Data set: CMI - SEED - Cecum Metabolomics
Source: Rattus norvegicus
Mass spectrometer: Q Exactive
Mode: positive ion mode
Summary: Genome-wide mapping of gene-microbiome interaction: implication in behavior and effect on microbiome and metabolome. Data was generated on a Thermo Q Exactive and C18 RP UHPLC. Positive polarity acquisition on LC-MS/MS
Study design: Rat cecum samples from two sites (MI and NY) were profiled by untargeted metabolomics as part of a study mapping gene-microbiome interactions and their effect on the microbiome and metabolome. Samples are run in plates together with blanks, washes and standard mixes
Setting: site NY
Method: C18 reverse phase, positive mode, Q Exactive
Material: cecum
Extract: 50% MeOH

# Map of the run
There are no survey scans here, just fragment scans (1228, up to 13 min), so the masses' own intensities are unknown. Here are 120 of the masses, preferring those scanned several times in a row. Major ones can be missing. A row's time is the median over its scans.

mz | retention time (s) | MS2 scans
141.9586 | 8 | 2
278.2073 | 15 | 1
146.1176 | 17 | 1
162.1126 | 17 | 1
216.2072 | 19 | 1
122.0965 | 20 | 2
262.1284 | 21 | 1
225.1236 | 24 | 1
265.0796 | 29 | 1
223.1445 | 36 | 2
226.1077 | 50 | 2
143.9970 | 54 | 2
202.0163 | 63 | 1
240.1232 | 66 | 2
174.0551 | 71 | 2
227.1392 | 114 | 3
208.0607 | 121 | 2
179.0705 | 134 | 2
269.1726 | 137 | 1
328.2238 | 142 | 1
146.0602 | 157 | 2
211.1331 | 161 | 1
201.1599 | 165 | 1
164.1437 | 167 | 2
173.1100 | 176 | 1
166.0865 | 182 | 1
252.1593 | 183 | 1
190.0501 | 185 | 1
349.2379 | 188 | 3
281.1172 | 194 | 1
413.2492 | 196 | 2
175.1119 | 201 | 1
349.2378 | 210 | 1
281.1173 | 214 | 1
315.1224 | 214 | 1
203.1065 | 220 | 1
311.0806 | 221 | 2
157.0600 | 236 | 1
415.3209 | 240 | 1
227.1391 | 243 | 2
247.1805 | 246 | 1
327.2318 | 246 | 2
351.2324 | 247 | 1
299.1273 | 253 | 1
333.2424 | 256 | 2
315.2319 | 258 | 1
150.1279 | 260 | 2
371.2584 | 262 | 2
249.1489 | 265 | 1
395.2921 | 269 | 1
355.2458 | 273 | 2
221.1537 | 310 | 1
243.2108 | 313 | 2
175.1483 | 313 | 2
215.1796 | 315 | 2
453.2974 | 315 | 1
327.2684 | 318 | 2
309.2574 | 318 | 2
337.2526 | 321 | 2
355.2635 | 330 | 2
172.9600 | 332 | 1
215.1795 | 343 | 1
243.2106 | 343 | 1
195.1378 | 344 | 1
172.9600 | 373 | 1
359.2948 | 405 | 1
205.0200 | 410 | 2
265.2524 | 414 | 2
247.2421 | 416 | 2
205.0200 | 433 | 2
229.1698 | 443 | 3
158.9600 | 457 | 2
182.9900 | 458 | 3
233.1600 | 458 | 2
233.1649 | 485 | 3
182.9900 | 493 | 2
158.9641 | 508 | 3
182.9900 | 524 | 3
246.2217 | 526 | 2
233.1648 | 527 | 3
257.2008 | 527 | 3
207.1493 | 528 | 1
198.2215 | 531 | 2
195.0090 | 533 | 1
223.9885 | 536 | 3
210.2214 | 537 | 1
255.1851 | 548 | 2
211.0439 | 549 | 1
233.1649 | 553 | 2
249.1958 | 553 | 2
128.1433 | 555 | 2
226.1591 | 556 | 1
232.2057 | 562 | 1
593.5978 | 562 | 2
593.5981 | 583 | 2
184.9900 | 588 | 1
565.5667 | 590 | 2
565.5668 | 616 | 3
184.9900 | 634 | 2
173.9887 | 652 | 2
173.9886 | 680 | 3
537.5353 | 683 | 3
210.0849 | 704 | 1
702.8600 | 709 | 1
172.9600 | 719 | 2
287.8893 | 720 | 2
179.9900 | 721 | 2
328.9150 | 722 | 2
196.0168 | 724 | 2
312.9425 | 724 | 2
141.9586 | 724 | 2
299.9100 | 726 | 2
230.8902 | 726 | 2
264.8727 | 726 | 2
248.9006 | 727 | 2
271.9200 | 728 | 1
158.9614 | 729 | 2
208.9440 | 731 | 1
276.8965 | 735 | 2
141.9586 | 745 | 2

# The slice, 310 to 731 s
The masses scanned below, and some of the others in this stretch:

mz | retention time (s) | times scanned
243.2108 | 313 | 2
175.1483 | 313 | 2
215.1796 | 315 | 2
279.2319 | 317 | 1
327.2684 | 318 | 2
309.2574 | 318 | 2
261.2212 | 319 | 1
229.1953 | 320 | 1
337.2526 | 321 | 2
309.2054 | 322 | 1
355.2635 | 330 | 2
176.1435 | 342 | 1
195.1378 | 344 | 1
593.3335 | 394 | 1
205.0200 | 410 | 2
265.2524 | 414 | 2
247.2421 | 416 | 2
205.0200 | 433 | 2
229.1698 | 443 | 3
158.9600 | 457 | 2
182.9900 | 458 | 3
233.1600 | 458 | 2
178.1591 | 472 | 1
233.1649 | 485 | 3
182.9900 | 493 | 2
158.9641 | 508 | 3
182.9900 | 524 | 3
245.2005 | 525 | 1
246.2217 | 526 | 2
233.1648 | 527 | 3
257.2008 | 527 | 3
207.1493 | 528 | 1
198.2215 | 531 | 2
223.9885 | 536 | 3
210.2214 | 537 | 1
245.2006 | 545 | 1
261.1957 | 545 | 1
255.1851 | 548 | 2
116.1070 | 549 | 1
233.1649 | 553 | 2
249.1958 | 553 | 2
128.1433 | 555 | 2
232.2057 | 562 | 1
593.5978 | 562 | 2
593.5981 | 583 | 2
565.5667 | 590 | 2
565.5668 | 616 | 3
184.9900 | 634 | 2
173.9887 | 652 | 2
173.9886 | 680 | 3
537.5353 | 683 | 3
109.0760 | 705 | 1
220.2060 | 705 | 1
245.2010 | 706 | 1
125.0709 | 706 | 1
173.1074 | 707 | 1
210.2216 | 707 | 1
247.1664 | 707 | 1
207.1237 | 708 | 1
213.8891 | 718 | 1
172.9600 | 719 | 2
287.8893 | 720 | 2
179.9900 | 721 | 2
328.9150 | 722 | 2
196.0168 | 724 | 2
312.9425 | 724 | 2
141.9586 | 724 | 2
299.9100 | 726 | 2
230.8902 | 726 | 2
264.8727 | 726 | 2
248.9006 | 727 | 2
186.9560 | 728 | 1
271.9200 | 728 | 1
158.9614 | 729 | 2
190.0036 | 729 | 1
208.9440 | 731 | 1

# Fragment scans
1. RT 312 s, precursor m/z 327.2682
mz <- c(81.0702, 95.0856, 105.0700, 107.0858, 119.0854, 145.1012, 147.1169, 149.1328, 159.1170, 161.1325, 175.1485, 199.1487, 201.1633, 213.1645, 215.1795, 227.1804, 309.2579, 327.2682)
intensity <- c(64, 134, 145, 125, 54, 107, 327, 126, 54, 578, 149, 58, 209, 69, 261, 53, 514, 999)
Ion formula C23H35O+; adduct and structure open. (p = 1.00). Likely class: Steroids and steroid derivatives.
Peak assignments:
327.2682 C23H35O+ (precursor)
309.2579 C23H33+
227.1804 C17H23+
215.1795 C16H23+
213.1645 C16H21+
201.1633 C15H21+
199.1487 C15H19+
175.1485 C13H19+
161.1325 C12H17+
159.1170 C12H15+
149.1328 C11H17+
147.1169 C11H15+
145.1012 C11H13+
119.0854 C9H11+
107.0858 C8H11+
105.0700 C8H9+
95.0856 C7H11+
81.0702 C6H9+
Ranked candidates for C23H34O [M+H]+:
C=C1C=CCC23CCC4C(CCC5CC(O)CCC54C)C2CCC13, p=0.07
C#CC(C)C1CCC2C3CC=C4CC(O)CCC4(C)C3CCC12C, p=0.06
CC1CC(O)CC2CCC3=C4CCC5CCCCC5C4=CCC3C12, p=0.03
not listed, p=0.84

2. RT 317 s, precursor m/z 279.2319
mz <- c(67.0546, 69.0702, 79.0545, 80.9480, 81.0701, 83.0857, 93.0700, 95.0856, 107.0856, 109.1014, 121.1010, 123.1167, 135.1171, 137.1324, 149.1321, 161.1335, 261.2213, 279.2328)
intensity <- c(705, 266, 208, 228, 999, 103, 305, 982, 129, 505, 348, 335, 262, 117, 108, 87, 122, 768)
Ion formula C18H31O2+; adduct and structure open. (p = 1.00). Likely class: Fatty Acyls.
Peak assignments:
279.2328 C18H31O2+ (precursor)
261.2213 C18H29O+
161.1335 C12H17+
149.1321 C11H17+
137.1324 C10H17+
135.1171 C10H15+
123.1167 C9H15+
121.1010 C9H13+
109.1014 C8H13+
107.0856 C8H11+
95.0856 C7H11+
93.0700 C7H9+
83.0857 C6H11+
81.0701 C6H9+
79.0545 C6H7+
69.0702 C5H9+
67.0546 C5H7+

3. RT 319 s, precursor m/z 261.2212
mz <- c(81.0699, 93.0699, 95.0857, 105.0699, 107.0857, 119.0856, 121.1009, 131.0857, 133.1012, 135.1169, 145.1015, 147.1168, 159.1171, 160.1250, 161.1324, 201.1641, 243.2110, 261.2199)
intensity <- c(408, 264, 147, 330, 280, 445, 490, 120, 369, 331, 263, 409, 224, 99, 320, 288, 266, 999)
Ion formula C18H29O+; adduct and structure open. (p = 1.00).
Peak assignments:
261.2199 C18H29O+ (precursor)
243.2110 C18H27+
201.1641 C15H21+
161.1324 C12H17+
160.1250 C12H16+•
159.1171 C12H15+
147.1168 C11H15+
145.1015 C11H13+
135.1169 C10H15+
133.1012 C10H13+
131.0857 C10H11+
121.1009 C9H13+
119.0856 C9H11+
107.0857 C8H11+
105.0699 C8H9+
95.0857 C7H11+
93.0699 C7H9+
81.0699 C6H9+

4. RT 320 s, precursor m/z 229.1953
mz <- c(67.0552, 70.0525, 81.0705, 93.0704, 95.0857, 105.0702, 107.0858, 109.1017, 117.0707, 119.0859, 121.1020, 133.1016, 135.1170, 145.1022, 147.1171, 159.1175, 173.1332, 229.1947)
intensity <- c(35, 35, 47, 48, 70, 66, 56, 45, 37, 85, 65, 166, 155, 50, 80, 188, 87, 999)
Ion formula C17H25+; adduct and structure open. (p = 0.99).
Peak assignments:
229.1947 C17H25+ (precursor)
173.1332 C13H17+
159.1175 C12H15+
147.1171 C11H15+
145.1022 C11H13+
135.1170 C10H15+
133.1016 C10H13+
121.1020 C9H13+
119.0859 C9H11+
117.0707 C9H9+
109.1017 C8H13+
107.0858 C8H11+
105.0702 C8H9+
95.0857 C7H11+
93.0704 C7H9+
81.0705 C6H9+
67.0552 C5H7+

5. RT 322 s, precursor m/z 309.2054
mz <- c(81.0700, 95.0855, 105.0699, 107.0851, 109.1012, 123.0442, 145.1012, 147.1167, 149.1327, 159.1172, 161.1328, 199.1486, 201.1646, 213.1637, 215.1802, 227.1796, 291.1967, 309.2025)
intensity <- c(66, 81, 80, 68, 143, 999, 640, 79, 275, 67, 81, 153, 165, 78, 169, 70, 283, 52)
Best ion formula, uncertain: C18H29O4+. This ion alone may not settle the call. (p = 0.58).
Peak assignments:
291.1967 C18H27O3+
227.1796 C17H23+
215.1802 C16H23+
213.1637 C16H21+
201.1646 C15H21+
199.1486 C15H19+
161.1328 C12H17+
159.1172 C12H15+
149.1327 C11H17+
147.1167 C11H15+
145.1012 C11H13+
123.0442 C7H7O2+
109.1012 C8H13+
107.0851 C8H11+
105.0699 C8H9+
95.0855 C7H11+
81.0700 C6H9+

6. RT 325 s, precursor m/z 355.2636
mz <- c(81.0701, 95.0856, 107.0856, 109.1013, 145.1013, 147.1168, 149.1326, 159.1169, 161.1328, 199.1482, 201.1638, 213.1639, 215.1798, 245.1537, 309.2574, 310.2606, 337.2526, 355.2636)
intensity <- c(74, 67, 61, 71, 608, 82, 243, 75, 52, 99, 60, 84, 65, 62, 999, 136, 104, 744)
Ion formula C24H35O2+; adduct and structure open. (p = 1.00). Likely class: Steroids and steroid derivatives.
Peak assignments:
355.2636 C24H35O2+ (precursor)
337.2526 C24H33O+
309.2574 C23H33+
245.1537 C16H21O2+
215.1798 C16H23+
213.1639 C16H21+
201.1638 C15H21+
199.1482 C15H19+
161.1328 C12H17+
159.1169 C12H15+
149.1326 C11H17+
147.1168 C11H15+
145.1013 C11H13+
109.1013 C8H13+
107.0856 C8H11+
95.0856 C7H11+
81.0701 C6H9+

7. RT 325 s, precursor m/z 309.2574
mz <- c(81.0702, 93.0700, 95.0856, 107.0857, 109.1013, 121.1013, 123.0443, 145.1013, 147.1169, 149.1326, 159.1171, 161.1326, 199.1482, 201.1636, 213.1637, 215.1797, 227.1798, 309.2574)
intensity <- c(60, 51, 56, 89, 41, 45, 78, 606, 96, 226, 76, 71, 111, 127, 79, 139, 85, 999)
Ion formula C23H33+; adduct and structure open. Possibly formed in the source. (p = 0.93).
Peak assignments:
309.2574 C23H33+ (precursor)
227.1798 C17H23+
215.1797 C16H23+
213.1637 C16H21+
201.1636 C15H21+
199.1482 C15H19+
161.1326 C12H17+
159.1171 C12H15+
149.1326 C11H17+
147.1169 C11H15+
145.1013 C11H13+
121.1013 C9H13+
109.1013 C8H13+
107.0857 C8H11+
95.0856 C7H11+
93.0700 C7H9+
81.0702 C6H9+

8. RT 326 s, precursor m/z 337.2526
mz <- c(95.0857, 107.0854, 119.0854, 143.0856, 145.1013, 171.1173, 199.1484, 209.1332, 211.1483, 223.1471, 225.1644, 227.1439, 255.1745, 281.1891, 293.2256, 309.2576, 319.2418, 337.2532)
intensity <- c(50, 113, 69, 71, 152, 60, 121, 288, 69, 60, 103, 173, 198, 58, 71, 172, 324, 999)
Ion formula C24H33O+; adduct and structure open. (p = 0.90).
Peak assignments:
337.2532 C24H33O+ (precursor)
319.2418 C24H31+
309.2576 C23H33+
293.2256 C22H29+
281.1891 C20H25O+
255.1745 C18H23O+
227.1439 C16H19O+
225.1644 C17H21+
211.1483 C16H19+
209.1332 C16H17+
199.1484 C15H19+
171.1173 C13H15+
145.1013 C11H13+
143.0856 C11H11+
119.0854 C9H11+
107.0854 C8H11+
95.0857 C7H11+

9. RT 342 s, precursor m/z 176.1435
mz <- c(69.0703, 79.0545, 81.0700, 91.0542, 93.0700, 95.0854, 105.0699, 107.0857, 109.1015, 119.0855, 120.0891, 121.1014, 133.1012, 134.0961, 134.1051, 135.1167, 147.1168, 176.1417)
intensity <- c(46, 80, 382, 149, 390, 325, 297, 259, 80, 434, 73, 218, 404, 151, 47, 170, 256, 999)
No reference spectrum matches. Ranked ion formulas (unconfirmed): C12H18N+ 0.88. Assuming C12H18N+: fragments: 147.1168 C11H15+, 135.1167 C10H15+, 134.0961 C9H12N+, 133.1012 C10H13+, 121.1014 C9H13+, 119.0855 C9H11+, 109.1015 C8H13+, 107.0857 C8H11+, 105.0699 C8H9+, 95.0854 C7H11+, 93.0700 C7H9+, 91.0542 C7H7+, 81.0700 C6H9+, 79.0545 C6H7+, 69.0703 C5H9+. Mass differences fit C3H6 to 134.0961.

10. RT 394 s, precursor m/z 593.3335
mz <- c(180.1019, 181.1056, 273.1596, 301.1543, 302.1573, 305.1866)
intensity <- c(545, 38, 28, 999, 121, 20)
Ion formula C33H45N4O6+; adduct and structure open. (p = 1.00). Likely class: Tetrapyrroles and derivatives.
Peak assignments:
301.1543 C17H21N2O3+
180.1019 C10H14NO2+

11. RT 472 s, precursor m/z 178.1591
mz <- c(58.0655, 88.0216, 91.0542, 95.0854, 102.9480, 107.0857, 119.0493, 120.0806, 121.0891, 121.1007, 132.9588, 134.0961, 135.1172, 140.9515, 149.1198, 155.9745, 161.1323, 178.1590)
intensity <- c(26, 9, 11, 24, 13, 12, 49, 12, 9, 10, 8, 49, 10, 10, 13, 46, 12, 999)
Ion formula C12H20N+; adduct and structure open. (p = 0.94).
Peak assignments:
178.1590 C12H20N+ (precursor)
161.1323 C12H17+
149.1198 C10H15N+•
135.1172 C10H15+
134.0961 C9H12N+
121.1007 C9H13+
121.0891 C8H11N+•
120.0806 C8H10N+
107.0857 C8H11+
95.0854 C7H11+
91.0542 C7H7+
58.0655 C3H8N+

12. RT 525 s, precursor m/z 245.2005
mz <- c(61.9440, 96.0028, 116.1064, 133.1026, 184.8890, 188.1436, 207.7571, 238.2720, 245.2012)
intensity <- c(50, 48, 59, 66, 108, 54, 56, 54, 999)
Best ion formula, uncertain: C16H25N2+. A better scan would help confirm this.

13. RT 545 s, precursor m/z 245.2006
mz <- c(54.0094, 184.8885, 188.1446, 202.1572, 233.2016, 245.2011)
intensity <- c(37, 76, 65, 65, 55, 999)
Best ion formula, uncertain: C16H25N2+. A better scan would help confirm this.

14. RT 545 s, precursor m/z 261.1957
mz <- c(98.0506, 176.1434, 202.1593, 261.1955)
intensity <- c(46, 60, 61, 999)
Best ion formula, uncertain: C16H25N2O+. (p = 0.69).
Peak assignments:
261.1955 C16H25N2O+ (precursor)
202.1593 C14H20N+
176.1434 C12H18N+

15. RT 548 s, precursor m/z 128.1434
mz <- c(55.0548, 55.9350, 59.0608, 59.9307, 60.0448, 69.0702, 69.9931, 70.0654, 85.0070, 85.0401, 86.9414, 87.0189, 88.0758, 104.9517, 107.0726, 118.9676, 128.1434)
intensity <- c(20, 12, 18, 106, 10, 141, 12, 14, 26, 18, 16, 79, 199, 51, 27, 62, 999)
Ion formula C8H18N+; adduct and structure open.

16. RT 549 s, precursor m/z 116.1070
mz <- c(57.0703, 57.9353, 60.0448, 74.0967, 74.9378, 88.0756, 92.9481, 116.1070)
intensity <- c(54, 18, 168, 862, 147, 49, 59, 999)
Ion formula C6H14NO+; adduct and structure open. (p = 1.00). Likely class: Carboxylic acids and derivatives.
Peak assignments:
116.1070 C6H14NO+ (precursor)
88.0756 C4H10NO+
74.0967 C4H12N+
60.0448 C2H6NO+
57.0703 C4H9+

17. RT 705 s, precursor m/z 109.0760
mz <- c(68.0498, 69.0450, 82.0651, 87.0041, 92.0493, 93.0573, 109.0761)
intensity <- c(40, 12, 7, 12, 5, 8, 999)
Ion formula C6H9N2+; adduct and structure open. (p = 1.00).
Peak assignments:
109.0761 C6H9N2+ (precursor)
93.0573 C6H7N+•
92.0493 C6H6N+
82.0651 C5H8N+
69.0450 C3H5N2+
68.0498 C4H6N+

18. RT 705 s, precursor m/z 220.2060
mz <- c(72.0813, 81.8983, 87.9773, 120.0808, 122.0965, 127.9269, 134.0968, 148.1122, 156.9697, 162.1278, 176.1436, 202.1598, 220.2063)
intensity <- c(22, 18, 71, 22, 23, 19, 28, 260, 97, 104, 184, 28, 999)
Ion formula C15H26N+; adduct and structure open. (p = 1.00).
Peak assignments:
220.2063 C15H26N+ (precursor)
176.1436 C12H18N+
162.1278 C11H16N+
148.1122 C10H14N+
134.0968 C9H12N+
122.0965 C8H12N+
120.0808 C8H10N+
72.0813 C4H10N+

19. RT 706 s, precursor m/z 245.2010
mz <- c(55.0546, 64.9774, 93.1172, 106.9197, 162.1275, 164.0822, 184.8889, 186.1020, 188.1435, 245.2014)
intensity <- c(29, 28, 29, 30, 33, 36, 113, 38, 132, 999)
Ion formula C16H25N2+; adduct and structure open. A better scan would help confirm this.

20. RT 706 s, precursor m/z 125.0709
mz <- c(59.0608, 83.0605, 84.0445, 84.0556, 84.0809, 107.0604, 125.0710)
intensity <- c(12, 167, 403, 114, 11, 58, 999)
Ion formula C6H9N2O+; adduct and structure open. (p = 1.00). Likely class: Diazines.
Peak assignments:
125.0710 C6H9N2O+ (precursor)
107.0604 C6H7N2+
84.0445 C4H6NO+
83.0605 C4H7N2+

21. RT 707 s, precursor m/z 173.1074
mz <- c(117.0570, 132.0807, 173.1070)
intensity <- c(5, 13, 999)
Ion formula C11H13N2+; adduct and structure open. (p = 0.99).
Peak assignments:
173.1070 C11H13N2+ (precursor)
132.0807 C9H10N+
117.0570 C8H7N+•

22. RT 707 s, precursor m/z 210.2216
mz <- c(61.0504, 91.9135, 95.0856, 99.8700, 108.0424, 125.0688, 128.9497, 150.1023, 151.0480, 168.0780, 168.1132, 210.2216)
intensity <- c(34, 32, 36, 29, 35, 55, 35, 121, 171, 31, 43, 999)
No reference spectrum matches. Formula: undetermined. By mass alone: 95.0856 C7H11+.

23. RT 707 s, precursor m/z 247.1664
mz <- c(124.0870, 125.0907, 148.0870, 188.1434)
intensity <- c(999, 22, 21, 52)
Best ion formula, uncertain: C12H19N6+. (p = 0.74).
Peak assignments:
124.0870 C6H10N3+

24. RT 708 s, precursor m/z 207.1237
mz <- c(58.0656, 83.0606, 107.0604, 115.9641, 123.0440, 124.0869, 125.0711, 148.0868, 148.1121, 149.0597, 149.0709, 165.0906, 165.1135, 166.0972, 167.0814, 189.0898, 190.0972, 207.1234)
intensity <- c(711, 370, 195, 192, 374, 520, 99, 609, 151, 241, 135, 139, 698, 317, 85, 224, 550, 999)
Ion formula C10H15N4O+; adduct and structure open. (p = 0.98).
Peak assignments:
207.1234 C10H15N4O+ (precursor)
190.0972 C10H12N3O+
189.0898 C10H11N3O+•
166.0972 C8H12N3O+
165.1135 C8H13N4+
165.0906 C8H11N3O+•
149.0709 C8H9N2O+
148.0868 C8H10N3+
125.0711 C6H9N2O+
124.0869 C6H10N3+
107.0604 C6H7N2+
83.0606 C4H7N2+
58.0656 C3H8N+

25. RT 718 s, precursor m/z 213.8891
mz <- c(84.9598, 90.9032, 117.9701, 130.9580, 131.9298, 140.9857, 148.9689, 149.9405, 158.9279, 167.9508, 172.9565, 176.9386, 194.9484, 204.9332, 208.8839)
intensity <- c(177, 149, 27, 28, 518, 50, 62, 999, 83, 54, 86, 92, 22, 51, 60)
Likely inorganic or metal-containing ion. (p = 0.80)

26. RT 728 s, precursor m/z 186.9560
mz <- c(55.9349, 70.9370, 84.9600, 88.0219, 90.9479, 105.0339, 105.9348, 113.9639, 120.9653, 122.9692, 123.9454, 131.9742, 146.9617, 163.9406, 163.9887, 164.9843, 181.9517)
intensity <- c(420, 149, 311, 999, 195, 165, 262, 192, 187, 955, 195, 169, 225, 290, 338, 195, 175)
Likely inorganic or metal-containing ion. (p = 0.80)

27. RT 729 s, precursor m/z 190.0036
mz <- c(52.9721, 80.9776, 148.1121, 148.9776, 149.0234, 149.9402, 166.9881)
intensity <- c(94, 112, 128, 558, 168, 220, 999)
Likely inorganic or metal-containing ion. (p = 0.80)

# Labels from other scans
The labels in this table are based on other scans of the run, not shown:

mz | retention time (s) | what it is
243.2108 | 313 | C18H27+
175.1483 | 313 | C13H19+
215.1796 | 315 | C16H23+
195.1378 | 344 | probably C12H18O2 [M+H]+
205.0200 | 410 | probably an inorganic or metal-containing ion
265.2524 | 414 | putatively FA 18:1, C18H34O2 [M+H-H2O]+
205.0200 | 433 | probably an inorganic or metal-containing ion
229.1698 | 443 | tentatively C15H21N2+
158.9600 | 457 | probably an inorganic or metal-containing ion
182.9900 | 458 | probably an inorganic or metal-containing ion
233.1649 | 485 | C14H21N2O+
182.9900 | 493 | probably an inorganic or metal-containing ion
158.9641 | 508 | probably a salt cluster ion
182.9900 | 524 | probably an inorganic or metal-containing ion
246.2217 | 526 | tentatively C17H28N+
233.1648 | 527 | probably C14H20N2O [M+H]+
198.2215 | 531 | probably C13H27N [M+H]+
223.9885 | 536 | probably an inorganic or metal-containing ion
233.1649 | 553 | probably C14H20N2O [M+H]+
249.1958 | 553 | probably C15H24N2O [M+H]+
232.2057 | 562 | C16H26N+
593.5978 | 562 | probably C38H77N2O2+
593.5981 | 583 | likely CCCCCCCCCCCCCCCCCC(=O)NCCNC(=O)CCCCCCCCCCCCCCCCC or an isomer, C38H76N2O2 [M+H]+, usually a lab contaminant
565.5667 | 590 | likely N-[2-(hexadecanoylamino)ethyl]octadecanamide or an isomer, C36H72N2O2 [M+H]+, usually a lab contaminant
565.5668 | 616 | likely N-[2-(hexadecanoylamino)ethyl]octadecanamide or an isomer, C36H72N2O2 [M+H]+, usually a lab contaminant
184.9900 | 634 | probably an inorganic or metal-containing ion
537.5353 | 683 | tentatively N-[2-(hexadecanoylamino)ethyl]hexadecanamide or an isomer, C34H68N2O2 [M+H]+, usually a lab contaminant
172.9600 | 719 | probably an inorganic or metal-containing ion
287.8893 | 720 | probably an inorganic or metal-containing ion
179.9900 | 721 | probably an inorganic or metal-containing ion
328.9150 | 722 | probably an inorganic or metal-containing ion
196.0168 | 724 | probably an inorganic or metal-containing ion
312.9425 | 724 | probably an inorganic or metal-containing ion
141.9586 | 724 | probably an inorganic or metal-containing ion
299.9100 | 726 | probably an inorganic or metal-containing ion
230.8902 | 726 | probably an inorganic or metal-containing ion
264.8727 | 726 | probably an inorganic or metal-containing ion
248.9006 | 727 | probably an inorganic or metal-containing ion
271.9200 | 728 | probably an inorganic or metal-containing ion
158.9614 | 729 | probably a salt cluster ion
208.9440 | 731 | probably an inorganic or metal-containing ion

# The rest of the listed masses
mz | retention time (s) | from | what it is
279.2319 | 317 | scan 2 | C18H31O2+
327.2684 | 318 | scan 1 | C23H35O+
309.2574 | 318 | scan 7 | probably C23H33+
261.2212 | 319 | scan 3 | C18H29O+
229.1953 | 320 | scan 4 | C17H25+
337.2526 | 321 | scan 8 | C24H33O+
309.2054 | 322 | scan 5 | tentatively C18H29O4+
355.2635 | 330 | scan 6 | C24H35O2+
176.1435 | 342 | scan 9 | not assigned
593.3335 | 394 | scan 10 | C33H45N4O6+
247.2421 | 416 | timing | probably [M+H-2H2O]+ of the molecule that gives 265.2524 (putatively FA 18:1)
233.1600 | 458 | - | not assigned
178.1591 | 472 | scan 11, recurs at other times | C12H20N+ (perhaps background, or a peak's tail)
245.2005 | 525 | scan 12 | tentatively C16H25N2+
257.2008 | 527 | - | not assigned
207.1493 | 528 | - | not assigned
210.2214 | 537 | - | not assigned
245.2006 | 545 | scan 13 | tentatively C16H25N2+
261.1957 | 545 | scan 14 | tentatively C16H25N2O+
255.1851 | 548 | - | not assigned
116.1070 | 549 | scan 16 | C6H14NO+
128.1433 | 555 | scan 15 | probably C8H18N+
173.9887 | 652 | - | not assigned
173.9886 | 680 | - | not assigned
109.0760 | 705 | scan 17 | C6H9N2+
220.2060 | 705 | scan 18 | C15H26N+
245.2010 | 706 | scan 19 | probably C16H25N2+
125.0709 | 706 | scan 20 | C6H9N2O+
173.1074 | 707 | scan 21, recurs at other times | C11H13N2+ (perhaps background, or a peak's tail)
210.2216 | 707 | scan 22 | not assigned
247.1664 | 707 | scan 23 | tentatively C12H19N6+
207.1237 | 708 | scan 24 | C10H15N4O+
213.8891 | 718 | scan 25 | probably an inorganic or metal-containing ion
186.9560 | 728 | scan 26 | probably an inorganic or metal-containing ion
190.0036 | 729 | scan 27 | probably an inorganic or metal-containing ion

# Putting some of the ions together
- At 414 s, 2 masses probably come from one molecule, putatively FA 18:1 (C18H34O2): 265.2524 [M+H-H2O]+ and 247.2421 [M+H-2H2O]+.